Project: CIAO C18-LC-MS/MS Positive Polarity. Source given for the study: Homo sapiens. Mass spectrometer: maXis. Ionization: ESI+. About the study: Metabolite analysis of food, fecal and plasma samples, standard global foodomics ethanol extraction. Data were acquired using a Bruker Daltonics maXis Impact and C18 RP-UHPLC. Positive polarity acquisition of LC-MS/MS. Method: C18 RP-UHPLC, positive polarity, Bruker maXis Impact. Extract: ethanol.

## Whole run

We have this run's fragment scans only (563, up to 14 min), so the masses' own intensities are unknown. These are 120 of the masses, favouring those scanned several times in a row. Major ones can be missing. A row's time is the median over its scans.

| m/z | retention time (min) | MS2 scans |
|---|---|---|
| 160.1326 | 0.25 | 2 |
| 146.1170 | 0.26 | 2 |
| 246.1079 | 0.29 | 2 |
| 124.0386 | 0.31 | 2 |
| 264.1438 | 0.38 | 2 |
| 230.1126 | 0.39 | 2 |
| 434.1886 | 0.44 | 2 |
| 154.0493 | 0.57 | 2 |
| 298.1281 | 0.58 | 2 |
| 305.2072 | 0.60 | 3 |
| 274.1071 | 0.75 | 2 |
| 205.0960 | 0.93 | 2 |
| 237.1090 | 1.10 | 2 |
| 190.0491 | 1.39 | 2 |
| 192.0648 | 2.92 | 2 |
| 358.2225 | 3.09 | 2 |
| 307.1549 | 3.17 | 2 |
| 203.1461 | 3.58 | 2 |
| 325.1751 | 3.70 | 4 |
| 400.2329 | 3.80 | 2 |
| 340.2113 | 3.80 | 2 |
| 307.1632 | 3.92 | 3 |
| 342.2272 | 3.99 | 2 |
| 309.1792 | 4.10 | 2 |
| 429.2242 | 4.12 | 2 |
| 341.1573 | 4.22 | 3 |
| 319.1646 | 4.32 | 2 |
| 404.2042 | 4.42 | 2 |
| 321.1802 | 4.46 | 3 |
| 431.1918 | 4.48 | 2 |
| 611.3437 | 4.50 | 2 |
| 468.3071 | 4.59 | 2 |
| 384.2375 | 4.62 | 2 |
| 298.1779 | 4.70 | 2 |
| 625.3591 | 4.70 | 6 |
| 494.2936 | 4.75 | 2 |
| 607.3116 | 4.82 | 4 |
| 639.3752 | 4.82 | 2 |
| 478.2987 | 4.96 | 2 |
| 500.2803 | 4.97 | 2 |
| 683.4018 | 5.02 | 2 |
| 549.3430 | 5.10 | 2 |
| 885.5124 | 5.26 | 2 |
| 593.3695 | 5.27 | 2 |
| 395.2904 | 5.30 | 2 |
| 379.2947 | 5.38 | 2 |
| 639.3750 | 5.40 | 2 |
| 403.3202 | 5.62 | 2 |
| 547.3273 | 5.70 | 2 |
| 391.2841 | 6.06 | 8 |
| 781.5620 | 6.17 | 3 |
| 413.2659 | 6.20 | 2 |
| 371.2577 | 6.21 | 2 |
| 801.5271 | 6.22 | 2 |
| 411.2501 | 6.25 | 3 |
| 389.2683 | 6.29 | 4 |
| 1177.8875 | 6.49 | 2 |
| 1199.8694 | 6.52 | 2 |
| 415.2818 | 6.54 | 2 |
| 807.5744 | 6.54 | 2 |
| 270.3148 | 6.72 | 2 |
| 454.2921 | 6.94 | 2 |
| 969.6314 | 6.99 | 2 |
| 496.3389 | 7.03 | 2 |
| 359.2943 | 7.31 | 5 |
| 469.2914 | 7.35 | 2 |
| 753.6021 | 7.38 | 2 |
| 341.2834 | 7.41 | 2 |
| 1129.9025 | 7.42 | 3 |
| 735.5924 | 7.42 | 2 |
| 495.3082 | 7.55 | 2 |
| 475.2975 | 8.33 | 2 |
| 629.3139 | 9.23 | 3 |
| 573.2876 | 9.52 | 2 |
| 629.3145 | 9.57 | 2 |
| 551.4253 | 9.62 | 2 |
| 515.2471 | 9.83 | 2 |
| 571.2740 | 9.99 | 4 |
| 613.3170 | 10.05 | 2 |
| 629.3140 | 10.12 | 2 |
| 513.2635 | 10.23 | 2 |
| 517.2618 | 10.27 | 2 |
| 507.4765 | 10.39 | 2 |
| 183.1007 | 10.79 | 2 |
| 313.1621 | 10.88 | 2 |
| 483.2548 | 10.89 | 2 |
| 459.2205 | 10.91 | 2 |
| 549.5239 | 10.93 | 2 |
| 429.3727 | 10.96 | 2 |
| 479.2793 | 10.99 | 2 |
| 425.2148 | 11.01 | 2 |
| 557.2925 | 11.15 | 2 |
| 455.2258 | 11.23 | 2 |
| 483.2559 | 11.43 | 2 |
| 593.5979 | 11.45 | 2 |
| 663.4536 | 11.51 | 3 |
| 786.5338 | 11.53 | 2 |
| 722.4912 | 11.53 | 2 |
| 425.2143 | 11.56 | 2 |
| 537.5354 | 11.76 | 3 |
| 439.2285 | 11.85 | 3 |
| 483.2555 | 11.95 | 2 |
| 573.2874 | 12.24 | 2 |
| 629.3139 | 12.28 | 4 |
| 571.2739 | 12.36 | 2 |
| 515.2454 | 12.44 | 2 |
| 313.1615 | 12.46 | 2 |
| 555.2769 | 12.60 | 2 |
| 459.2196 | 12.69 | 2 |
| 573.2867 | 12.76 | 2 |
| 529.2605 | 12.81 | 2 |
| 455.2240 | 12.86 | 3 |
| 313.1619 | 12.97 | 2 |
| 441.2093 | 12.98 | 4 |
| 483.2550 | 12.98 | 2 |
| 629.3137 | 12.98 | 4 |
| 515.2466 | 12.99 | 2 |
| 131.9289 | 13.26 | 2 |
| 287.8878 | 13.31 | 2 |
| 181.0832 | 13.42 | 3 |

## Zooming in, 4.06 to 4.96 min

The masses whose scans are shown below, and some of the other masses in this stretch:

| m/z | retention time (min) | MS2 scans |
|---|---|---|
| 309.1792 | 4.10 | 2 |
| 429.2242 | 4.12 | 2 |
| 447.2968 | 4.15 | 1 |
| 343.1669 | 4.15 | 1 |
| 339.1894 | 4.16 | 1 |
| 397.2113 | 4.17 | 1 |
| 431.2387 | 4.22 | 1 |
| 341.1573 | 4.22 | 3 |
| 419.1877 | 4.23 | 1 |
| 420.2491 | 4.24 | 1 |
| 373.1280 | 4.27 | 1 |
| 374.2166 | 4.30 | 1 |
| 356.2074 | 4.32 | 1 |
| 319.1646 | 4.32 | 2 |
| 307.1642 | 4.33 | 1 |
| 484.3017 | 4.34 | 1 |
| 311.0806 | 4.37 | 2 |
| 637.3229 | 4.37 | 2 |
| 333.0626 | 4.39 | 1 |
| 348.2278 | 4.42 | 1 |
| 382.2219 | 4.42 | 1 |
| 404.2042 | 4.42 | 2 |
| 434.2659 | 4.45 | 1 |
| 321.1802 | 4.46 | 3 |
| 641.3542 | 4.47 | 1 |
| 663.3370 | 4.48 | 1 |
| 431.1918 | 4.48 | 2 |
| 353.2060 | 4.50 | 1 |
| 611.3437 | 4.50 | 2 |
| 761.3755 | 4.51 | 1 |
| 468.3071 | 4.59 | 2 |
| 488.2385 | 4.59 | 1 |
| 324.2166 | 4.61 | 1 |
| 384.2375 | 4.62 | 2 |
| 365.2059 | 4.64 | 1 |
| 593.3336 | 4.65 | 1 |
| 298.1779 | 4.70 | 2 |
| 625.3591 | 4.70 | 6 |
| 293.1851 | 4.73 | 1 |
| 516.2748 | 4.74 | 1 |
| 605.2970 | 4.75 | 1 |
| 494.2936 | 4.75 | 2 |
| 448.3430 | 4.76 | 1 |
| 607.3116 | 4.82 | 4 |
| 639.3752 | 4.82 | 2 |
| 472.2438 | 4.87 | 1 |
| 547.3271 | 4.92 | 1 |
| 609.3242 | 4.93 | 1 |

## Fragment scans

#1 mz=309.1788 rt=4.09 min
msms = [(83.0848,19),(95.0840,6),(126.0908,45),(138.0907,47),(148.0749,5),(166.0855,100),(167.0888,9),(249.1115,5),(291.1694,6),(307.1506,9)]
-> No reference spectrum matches. Formula: undetermined. By mass alone: 166.0855 C9H12NO2+, 138.0907 C8H12NO+, 126.0908 C7H12NO+, 83.0848 C6H11+.

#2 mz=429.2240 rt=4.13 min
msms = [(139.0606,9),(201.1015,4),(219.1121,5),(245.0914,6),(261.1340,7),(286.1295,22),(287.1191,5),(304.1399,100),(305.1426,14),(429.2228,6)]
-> Tentative composition C21H29N6O4+.
Assigned peaks: 429.2228 C21H29N6O4+ (precursor); 286.1295 C16H18N2O3+•; 261.1340 C13H17N4O2+; 245.0914 C13H13N2O3+; 219.1121 C12H15N2O2+; 201.1015 C12H13N2O+; 139.0606 C5H7N4O+

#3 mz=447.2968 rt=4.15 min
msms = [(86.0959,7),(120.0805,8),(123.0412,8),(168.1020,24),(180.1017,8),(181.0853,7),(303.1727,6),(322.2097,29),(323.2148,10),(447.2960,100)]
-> Tentative composition C24H39N4O4+. A better scan would help confirm this.
Assigned peaks: 322.2097 C17H28N3O3+; 303.1727 C22H23O+; 180.1017 C10H14NO2+; 168.1020 C9H14NO2+; 120.0805 C8H10N+; 86.0959 C5H12N+

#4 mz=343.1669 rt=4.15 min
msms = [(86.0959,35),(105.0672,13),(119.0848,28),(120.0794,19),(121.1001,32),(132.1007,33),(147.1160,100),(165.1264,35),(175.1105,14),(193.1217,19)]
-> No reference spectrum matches. Formula: undetermined. By mass alone: 165.1264 C11H17O+, 147.1160 C11H15+, 119.0848 C9H11+, 86.0959 C5H12N+.

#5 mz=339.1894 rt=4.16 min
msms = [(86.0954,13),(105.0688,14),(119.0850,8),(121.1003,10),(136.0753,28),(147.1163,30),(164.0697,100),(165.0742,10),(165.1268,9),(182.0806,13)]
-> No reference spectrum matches. Formula: undetermined. By mass alone: 165.1268 C11H17O+, 147.1163 C11H15+, 136.0753 C8H10NO+, 119.0850 C9H11+, 105.0688 C8H9+, 86.0954 C5H12N+.

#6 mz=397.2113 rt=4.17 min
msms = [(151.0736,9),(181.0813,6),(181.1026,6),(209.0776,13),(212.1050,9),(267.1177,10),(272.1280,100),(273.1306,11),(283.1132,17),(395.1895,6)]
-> Ion C23H29N2O4+, likely [M+H]+ of C23H28N2O4; structure open.

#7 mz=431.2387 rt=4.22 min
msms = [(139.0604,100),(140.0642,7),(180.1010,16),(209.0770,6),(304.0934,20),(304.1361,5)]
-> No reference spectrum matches. Tentative formulas, best first: C19H32N6NaO4+ 0.22. By mass alone: 139.0604 C5H7N4O+.

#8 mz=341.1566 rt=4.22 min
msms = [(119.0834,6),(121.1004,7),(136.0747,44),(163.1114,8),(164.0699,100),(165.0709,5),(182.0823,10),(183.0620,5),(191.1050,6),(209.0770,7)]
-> Tentative composition C15H26NaO7+. The call may need more than this one scan. Much of the strong signal is not assigned to this ion.

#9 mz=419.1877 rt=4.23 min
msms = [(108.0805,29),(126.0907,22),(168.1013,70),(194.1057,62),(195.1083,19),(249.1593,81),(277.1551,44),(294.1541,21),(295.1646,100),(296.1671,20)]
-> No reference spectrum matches. Formula: undetermined. By mass alone: 168.1013 C9H14NO2+, 126.0907 C7H12NO+, 108.0805 C7H10N+.

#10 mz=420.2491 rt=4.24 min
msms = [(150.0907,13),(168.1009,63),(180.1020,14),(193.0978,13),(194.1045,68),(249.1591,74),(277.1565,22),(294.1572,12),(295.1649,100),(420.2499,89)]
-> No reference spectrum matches. Formula: undetermined. By mass alone: 150.0907 C9H12NO+.

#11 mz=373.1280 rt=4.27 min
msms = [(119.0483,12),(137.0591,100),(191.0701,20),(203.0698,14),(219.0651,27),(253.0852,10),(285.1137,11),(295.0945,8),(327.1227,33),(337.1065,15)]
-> Ion C20H21O7+, likely [M+H]+ of C20H20O7; structure open.
Assigned peaks: 337.1065 C20H17O5+; 295.0945 C18H15O4+; 253.0852 C16H13O3+; 203.0698 C12H11O3+; 191.0701 C11H11O3+; 119.0483 C8H7O+

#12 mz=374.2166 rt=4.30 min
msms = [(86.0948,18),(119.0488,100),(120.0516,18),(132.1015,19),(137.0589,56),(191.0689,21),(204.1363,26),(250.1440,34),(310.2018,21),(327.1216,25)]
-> Tentative composition C18H32NO7+.
Assigned peaks: 204.1363 C13H18NO+; 191.0689 C11H11O3+; 132.1015 C6H14NO2+; 119.0488 C8H7O+
Possible structures (probability): c1ccc2c(c1)OCCOCCOCCOCCOCCOCCO2 as [M+NH4]+, p=0.12; CCC(C)C(NC(=O)CC1CCC(=O)C1(O)CC(O)C(O)CC)C(=O)O as [M+H]+ (in silico), p=0.07; CC(O)c1ccc2c(c1)OCCOCCOCCOCCOCCO2 as [M+NH4]+, p=0.07; something else, p=0.74

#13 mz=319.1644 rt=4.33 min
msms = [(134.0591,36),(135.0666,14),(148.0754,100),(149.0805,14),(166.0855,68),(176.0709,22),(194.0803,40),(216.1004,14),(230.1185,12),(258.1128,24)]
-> Ion C17H23N2O4+, likely [M+H]+ of C17H22N2O4; structure open.
Assigned peaks: 216.1004 C13H14NO2+; 194.0803 C10H12NO3+; 166.0855 C9H12NO2+; 148.0754 C9H10NO+; 135.0666 C8H9NO+•; 134.0591 C8H8NO+

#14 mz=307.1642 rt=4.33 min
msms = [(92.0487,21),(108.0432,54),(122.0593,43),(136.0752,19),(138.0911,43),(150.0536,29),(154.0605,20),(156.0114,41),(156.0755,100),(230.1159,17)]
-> Ion C16H23N2O4+, likely [M+H]+ of C16H22N2O4; structure open. A better scan would help confirm this.
Assigned peaks: 230.1159 C14H16NO2+; 150.0536 C8H8NO2+; 138.0911 C8H12NO+; 136.0752 C8H10NO+; 122.0593 C7H8NO+; 108.0432 C6H6NO+; 92.0487 C6H6N+

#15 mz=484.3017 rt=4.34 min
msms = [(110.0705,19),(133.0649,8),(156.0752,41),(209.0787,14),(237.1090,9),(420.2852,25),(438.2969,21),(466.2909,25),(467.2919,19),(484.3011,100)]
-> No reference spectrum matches. Formula: undetermined. Losses from the precursor: CH2O2 + H2O to 420.2852. By mass alone: 110.0705 C5H8N3+.

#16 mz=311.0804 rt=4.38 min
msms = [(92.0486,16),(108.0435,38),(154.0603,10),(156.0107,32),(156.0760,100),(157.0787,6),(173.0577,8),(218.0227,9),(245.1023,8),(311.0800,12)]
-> Likely Sulfadimethoxine, COc1cc(NS(=O)(=O)c2ccc(N)cc2)nc(OC)n1 (C12H14N4O4S, [M+H]+). Likely class: Benzene and substituted derivatives.
Assigned peaks: 311.0800 C12H15N4O4S+ (precursor); 245.1023 C12H13N4O2+; 218.0227 C6H8N3O4S+ from *S(=O)(=O)Nc1cc(OC)nc(OC)n1; 156.0760 C6H10N3O2+ from *Nc1cc(OC)nc(OC)n1; 156.0107 C6H6NO2S+ from *S(=O)(=O)c1ccc(N)cc1; 154.0603 C6H8N3O2+ from *Nc1cc(OC)nc(OC)n1; 108.0435 C6H6NO+; 92.0486 C6H6N+ from *c1ccc(N)cc1
Possible structures for C12H14N4O4S [M+H]+ (probability): Sulfadimethoxine, COc1cc(NS(=O)(=O)c2ccc(N)cc2)nc(OC)n1, p=0.79; sulphamoprine, COc1cc(OC)nc(NS(=O)(=O)c2ccc(N)cc2)n1, p=0.09; Sulfadoxine, COc1ncnc(NS(=O)(=O)c2ccc(N)cc2)c1OC, p=0.05; something else, p=0.07

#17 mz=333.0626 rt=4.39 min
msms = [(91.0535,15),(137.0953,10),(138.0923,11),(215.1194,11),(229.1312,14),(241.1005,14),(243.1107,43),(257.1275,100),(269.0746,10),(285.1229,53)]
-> Elutes with scan 16, and together they fit one molecule, C12H14N4O4S, as [M+H]+ there and [M+Na]+ here. So this ion is probably C12H14N4NaO4S+.

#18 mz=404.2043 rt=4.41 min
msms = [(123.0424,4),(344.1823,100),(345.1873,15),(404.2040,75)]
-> Tentative composition C20H31NNaO6+.
Assigned peaks: 404.2040 C20H31NNaO6+ (precursor); 344.1823 C18H27NNaO4+

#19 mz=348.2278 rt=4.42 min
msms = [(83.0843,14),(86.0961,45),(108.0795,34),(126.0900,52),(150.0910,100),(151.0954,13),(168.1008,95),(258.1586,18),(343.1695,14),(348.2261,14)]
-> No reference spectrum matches. Formula: undetermined. By mass alone: 150.0910 C9H12NO+, 86.0961 C5H12N+.

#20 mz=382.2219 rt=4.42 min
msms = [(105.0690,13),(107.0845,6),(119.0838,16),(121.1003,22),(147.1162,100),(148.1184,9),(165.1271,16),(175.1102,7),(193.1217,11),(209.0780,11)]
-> The ion is C20H32NO6+.
Assigned peaks: 193.1217 C12H17O2+; 175.1102 C12H15O+; 165.1271 C11H17O+; 147.1162 C11H15+; 107.0845 C8H11+; 105.0690 C8H9+

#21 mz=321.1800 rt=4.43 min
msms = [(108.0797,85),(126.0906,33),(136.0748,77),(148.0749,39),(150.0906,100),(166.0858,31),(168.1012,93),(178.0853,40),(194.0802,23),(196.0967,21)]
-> Tentative composition C17H25N2O4+. A better scan would help confirm this.
Assigned peaks: 196.0967 C10H14NO3+; 194.0802 C10H12NO3+; 178.0853 C10H12NO2+; 168.1012 C9H14NO2+; 166.0858 C9H12NO2+; 150.0906 C9H12NO+; 148.0749 C9H10NO+; 136.0748 C8H10NO+; 126.0906 C7H12NO+; 108.0797 C7H10N+

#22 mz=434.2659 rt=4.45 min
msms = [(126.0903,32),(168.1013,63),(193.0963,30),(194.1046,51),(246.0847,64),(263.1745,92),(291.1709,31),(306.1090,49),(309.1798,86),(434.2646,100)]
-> The ion is C23H36N3O5+.
Assigned peaks: 434.2646 C23H36N3O5+ (precursor); 309.1798 C16H25N2O4+; 263.1745 C15H23N2O2+; 194.1046 C10H14N2O2+•; 193.0963 C10H13N2O2+; 168.1013 C9H14NO2+; 126.0903 C7H12NO+

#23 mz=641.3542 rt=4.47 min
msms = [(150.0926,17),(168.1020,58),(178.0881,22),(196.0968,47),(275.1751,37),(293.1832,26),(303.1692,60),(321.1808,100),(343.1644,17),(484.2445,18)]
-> The ion is C34H49N4O8+. Another ion of the same compound would help confirm this.
Assigned peaks: 484.2445 C31H34NO4+; 343.1644 C19H23N2O4+; 321.1808 C20H23N3O+•; 303.1692 C17H23N2O3+; 168.1020 C9H14NO2+

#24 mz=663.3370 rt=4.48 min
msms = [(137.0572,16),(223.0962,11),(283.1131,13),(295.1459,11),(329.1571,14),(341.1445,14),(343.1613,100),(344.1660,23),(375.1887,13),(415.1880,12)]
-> Ion C34H48N4NaO8+, likely [2M+Na]+ of C17H24N2O4; structure open. Another ion of the same compound would help confirm this.
Assigned peaks: 415.1880 C27H27O4+; 375.1887 C20H27N2O5+; 343.1613 C17H24N2NaO4+; 295.1459 C23H19+

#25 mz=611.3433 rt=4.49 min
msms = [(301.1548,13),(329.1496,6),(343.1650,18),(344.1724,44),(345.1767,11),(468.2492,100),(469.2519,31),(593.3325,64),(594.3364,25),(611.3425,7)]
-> Ion C33H47N4O7+, likely [M+H]+ of C33H46N4O7; structure open. Likely class: Tetrapyrroles and derivatives.
Assigned peaks: 611.3425 C33H47N4O7+ (precursor); 593.3325 C33H45N4O6+; 468.2492 C31H34NO3+; 344.1724 C19H24N2O4+•; 343.1650 C22H21N3O+•; 301.1548 C20H19N3+•
Possible structures for C33H46N4O7 [M+H]+ (probability): CCC1C(C=C2NC(Cc3[nH]c(CC4NC(=O)C(C(C)O)=C4C)c(C)c3CCC(=O)O)=C(CCC(=O)O)C2C)NC(=O)C1C, p=0.06; CC=C1C(O)NC(Cc2[nH]c(C=c3[nH]c(=C(O)C4NC(=O)C(C)C4CC)c(C)c3CCC(=O)O)c(CCC(=O)O)c2C)C1C, p=0.06; something else, p=0.88

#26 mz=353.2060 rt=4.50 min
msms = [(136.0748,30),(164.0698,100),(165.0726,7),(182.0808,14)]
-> Tentative composition C18H29N2O5+.
Assigned peaks: 182.0808 C9H12NO3+; 164.0698 C9H10NO2+; 136.0748 C8H10NO+

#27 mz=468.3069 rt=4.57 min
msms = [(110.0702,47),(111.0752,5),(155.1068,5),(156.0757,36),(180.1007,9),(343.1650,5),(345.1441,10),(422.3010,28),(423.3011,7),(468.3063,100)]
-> Ion C24H42N3O6+, likely [M+H]+ of C24H41N3O6; structure open.
Assigned peaks: 468.3063 C24H42N3O6+ (precursor); 180.1007 C10H14NO2+; 156.0757 C6H10N3O2+; 155.1068 C9H15O2+; 110.0702 C5H8N3+

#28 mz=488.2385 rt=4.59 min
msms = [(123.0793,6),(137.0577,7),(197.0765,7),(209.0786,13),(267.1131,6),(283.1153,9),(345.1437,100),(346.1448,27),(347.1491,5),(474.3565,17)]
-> The ion is C25H34N3O7+. A better scan would help confirm this.
Assigned peaks: 345.1437 C18H21N2O5+; 283.1153 C14H19O6+

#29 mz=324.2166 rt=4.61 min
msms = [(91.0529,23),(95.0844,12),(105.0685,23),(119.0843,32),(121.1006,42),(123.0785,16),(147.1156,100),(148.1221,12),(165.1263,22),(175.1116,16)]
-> The ion is C18H30NO4+.
Assigned peaks: 175.1116 C12H15O+; 165.1263 C11H17O+; 147.1156 C11H15+; 119.0843 C9H11+; 105.0685 C8H9+; 95.0844 C7H11+; 91.0529 C7H7+

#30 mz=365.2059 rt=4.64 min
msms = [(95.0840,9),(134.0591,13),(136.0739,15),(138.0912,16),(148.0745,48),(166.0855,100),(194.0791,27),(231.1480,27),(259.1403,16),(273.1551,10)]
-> Tentative composition C19H29N2O5+.
Assigned peaks: 231.1480 C14H19N2O+; 166.0855 C9H12NO2+; 148.0745 C9H10NO+; 138.0912 C8H12NO+; 134.0591 C8H8NO+

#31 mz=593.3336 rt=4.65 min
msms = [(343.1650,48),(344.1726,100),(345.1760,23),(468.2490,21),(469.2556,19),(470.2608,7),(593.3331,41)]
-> Ion C33H45N4O6+, likely [M+H]+ of C33H44N4O6; structure open.
Assigned peaks: 593.3331 C33H45N4O6+ (precursor); 469.2556 C28H37O6+; 468.2490 C28H36O6+•; 344.1726 C22H22N3O+; 343.1650 C22H21N3O+•
Possible structures for C33H44N4O6 [M+H]+ (probability): CCC1=C(C)C(Cc2[nH]c(C=C3N=C(CC4NC(=O)C(C)C4CC)C(C)=C3CCC(=O)O)c(CCC(=O)O)c2C)NC1=O (in silico), p=0.16; something else, p=0.84

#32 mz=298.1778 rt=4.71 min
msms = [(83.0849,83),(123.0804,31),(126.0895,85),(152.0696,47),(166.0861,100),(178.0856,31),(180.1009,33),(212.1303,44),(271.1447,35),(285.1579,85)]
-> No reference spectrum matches. Formula: undetermined. By mass alone: 152.0696 C8H10NO2+, 83.0849 C6H11+.

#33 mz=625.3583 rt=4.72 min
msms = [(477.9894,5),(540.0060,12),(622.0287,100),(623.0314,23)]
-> The ion is C34H49N4O7+. A better scan would help confirm this. Much of the strong signal is not assigned to this ion.

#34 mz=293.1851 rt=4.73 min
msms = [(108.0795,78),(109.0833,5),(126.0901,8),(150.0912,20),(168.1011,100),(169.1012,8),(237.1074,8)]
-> The ion is C16H25N2O3+.
Assigned peaks: 169.1012 C13H13+; 168.1011 C9H14NO2+; 150.0912 C9H12NO+; 126.0901 C7H12NO+; 108.0795 C7H10N+

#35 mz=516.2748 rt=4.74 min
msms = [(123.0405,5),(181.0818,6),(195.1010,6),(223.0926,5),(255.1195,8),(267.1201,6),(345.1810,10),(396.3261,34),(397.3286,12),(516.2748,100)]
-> Tentative composition C27H43NNaO5S+. Another ion of the same compound would help confirm this.

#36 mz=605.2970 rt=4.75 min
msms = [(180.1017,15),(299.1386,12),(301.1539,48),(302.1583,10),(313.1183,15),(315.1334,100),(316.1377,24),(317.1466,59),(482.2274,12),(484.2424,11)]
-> Ion C33H41N4O7+, likely [M+H]+ of C33H40N4O7; structure open.
Assigned peaks: 484.2424 C26H34N3O6+; 315.1334 C17H19N2O4+; 313.1183 C20H15N3O+•; 301.1539 C17H21N2O3+; 180.1017 C10H14NO2+

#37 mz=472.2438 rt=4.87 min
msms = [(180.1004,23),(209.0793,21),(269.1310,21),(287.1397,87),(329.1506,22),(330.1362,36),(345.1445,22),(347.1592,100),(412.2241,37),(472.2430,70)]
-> The ion is C25H34N3O6+. A better scan would help confirm this.

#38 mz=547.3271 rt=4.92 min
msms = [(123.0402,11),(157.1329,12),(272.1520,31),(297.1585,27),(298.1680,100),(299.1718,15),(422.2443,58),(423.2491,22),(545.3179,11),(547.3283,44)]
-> Tentative composition C32H43N4O4+. A better scan would help confirm this.

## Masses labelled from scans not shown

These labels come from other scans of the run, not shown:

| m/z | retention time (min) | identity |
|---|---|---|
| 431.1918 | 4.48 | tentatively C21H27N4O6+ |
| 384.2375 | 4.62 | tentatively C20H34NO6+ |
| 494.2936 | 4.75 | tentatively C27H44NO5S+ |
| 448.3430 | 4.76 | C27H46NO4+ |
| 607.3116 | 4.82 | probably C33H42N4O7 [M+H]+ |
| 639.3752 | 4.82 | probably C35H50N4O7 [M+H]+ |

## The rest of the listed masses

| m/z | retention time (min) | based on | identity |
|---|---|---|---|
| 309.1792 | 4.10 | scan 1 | unlabelled |
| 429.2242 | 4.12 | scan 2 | tentatively C21H29N6O4+ |
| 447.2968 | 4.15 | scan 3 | tentatively C24H39N4O4+ |
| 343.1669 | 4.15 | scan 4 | unlabelled |
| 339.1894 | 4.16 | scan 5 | unlabelled |
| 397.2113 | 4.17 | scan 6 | probably C23H28N2O4 [M+H]+ |
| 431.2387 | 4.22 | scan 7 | unlabelled |
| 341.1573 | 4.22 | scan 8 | tentatively C15H26NaO7+ (the spectrum may be mixed) |
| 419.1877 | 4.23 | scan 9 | unlabelled |
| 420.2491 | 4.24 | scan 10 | unlabelled |
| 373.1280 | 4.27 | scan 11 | probably C20H20O7 [M+H]+ |
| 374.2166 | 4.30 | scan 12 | tentatively C18H32NO7+ |
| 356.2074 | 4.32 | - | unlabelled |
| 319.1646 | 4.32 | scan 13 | probably C17H22N2O4 [M+H]+ |
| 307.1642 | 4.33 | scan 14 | probably C16H22N2O4 [M+H]+ |
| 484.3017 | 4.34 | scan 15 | unlabelled |
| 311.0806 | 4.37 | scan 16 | likely Sulfadimethoxine, C12H14N4O4S [M+H]+, often an added standard |
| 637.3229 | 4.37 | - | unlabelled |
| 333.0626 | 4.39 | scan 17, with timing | probably [M+Na]+ of the molecule that gives 311.0806 (likely Sulfadimethoxine), often an added standard |
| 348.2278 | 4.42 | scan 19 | unlabelled |
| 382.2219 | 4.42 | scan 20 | C20H32NO6+ |
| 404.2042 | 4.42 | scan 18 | tentatively C20H31NNaO6+ |
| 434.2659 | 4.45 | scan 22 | C23H36N3O5+ |
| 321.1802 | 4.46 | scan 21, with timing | probably [M+H]+ of the molecule that gives 663.3370 (C17H24N2O4) |
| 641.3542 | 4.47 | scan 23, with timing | probably [2M+H]+ of the molecule that gives 663.3370 (C17H24N2O4) |
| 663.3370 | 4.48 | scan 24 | probably C17H24N2O4 [2M+Na]+ |
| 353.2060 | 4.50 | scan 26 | tentatively C18H29N2O5+ |
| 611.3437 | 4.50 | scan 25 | probably C33H46N4O7 [M+H]+ |
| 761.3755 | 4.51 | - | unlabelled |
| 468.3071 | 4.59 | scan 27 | probably C24H41N3O6 [M+H]+ |
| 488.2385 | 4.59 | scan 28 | probably C25H34N3O7+ |
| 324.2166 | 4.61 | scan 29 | C18H30NO4+ |
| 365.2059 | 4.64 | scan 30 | tentatively C19H29N2O5+ |
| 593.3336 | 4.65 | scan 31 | probably C33H44N4O6 [M+H]+ |
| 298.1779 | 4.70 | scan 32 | unlabelled |
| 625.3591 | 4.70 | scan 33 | probably C34H49N4O7+ (the spectrum may be mixed) |
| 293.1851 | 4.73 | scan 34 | C16H25N2O3+ |
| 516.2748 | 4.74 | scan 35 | tentatively C27H43NNaO5S+ |
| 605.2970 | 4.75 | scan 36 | probably C33H40N4O7 [M+H]+ |
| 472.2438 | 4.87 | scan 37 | probably C25H34N3O6+ |
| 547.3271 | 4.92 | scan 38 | tentatively C32H43N4O4+ |
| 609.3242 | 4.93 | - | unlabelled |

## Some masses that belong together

- At 4.37 min, 2 masses probably come from one molecule, likely Sulfadimethoxine (C12H14N4O4S), often an added standard: 311.0806 [M+H]+ and 333.0626 [M+Na]+.
- At 4.48 min, 3 masses probably come from one molecule, C17H24N2O4: 663.3370 [2M+Na]+, 321.1802 [M+H]+ and 641.3542 [2M+H]+.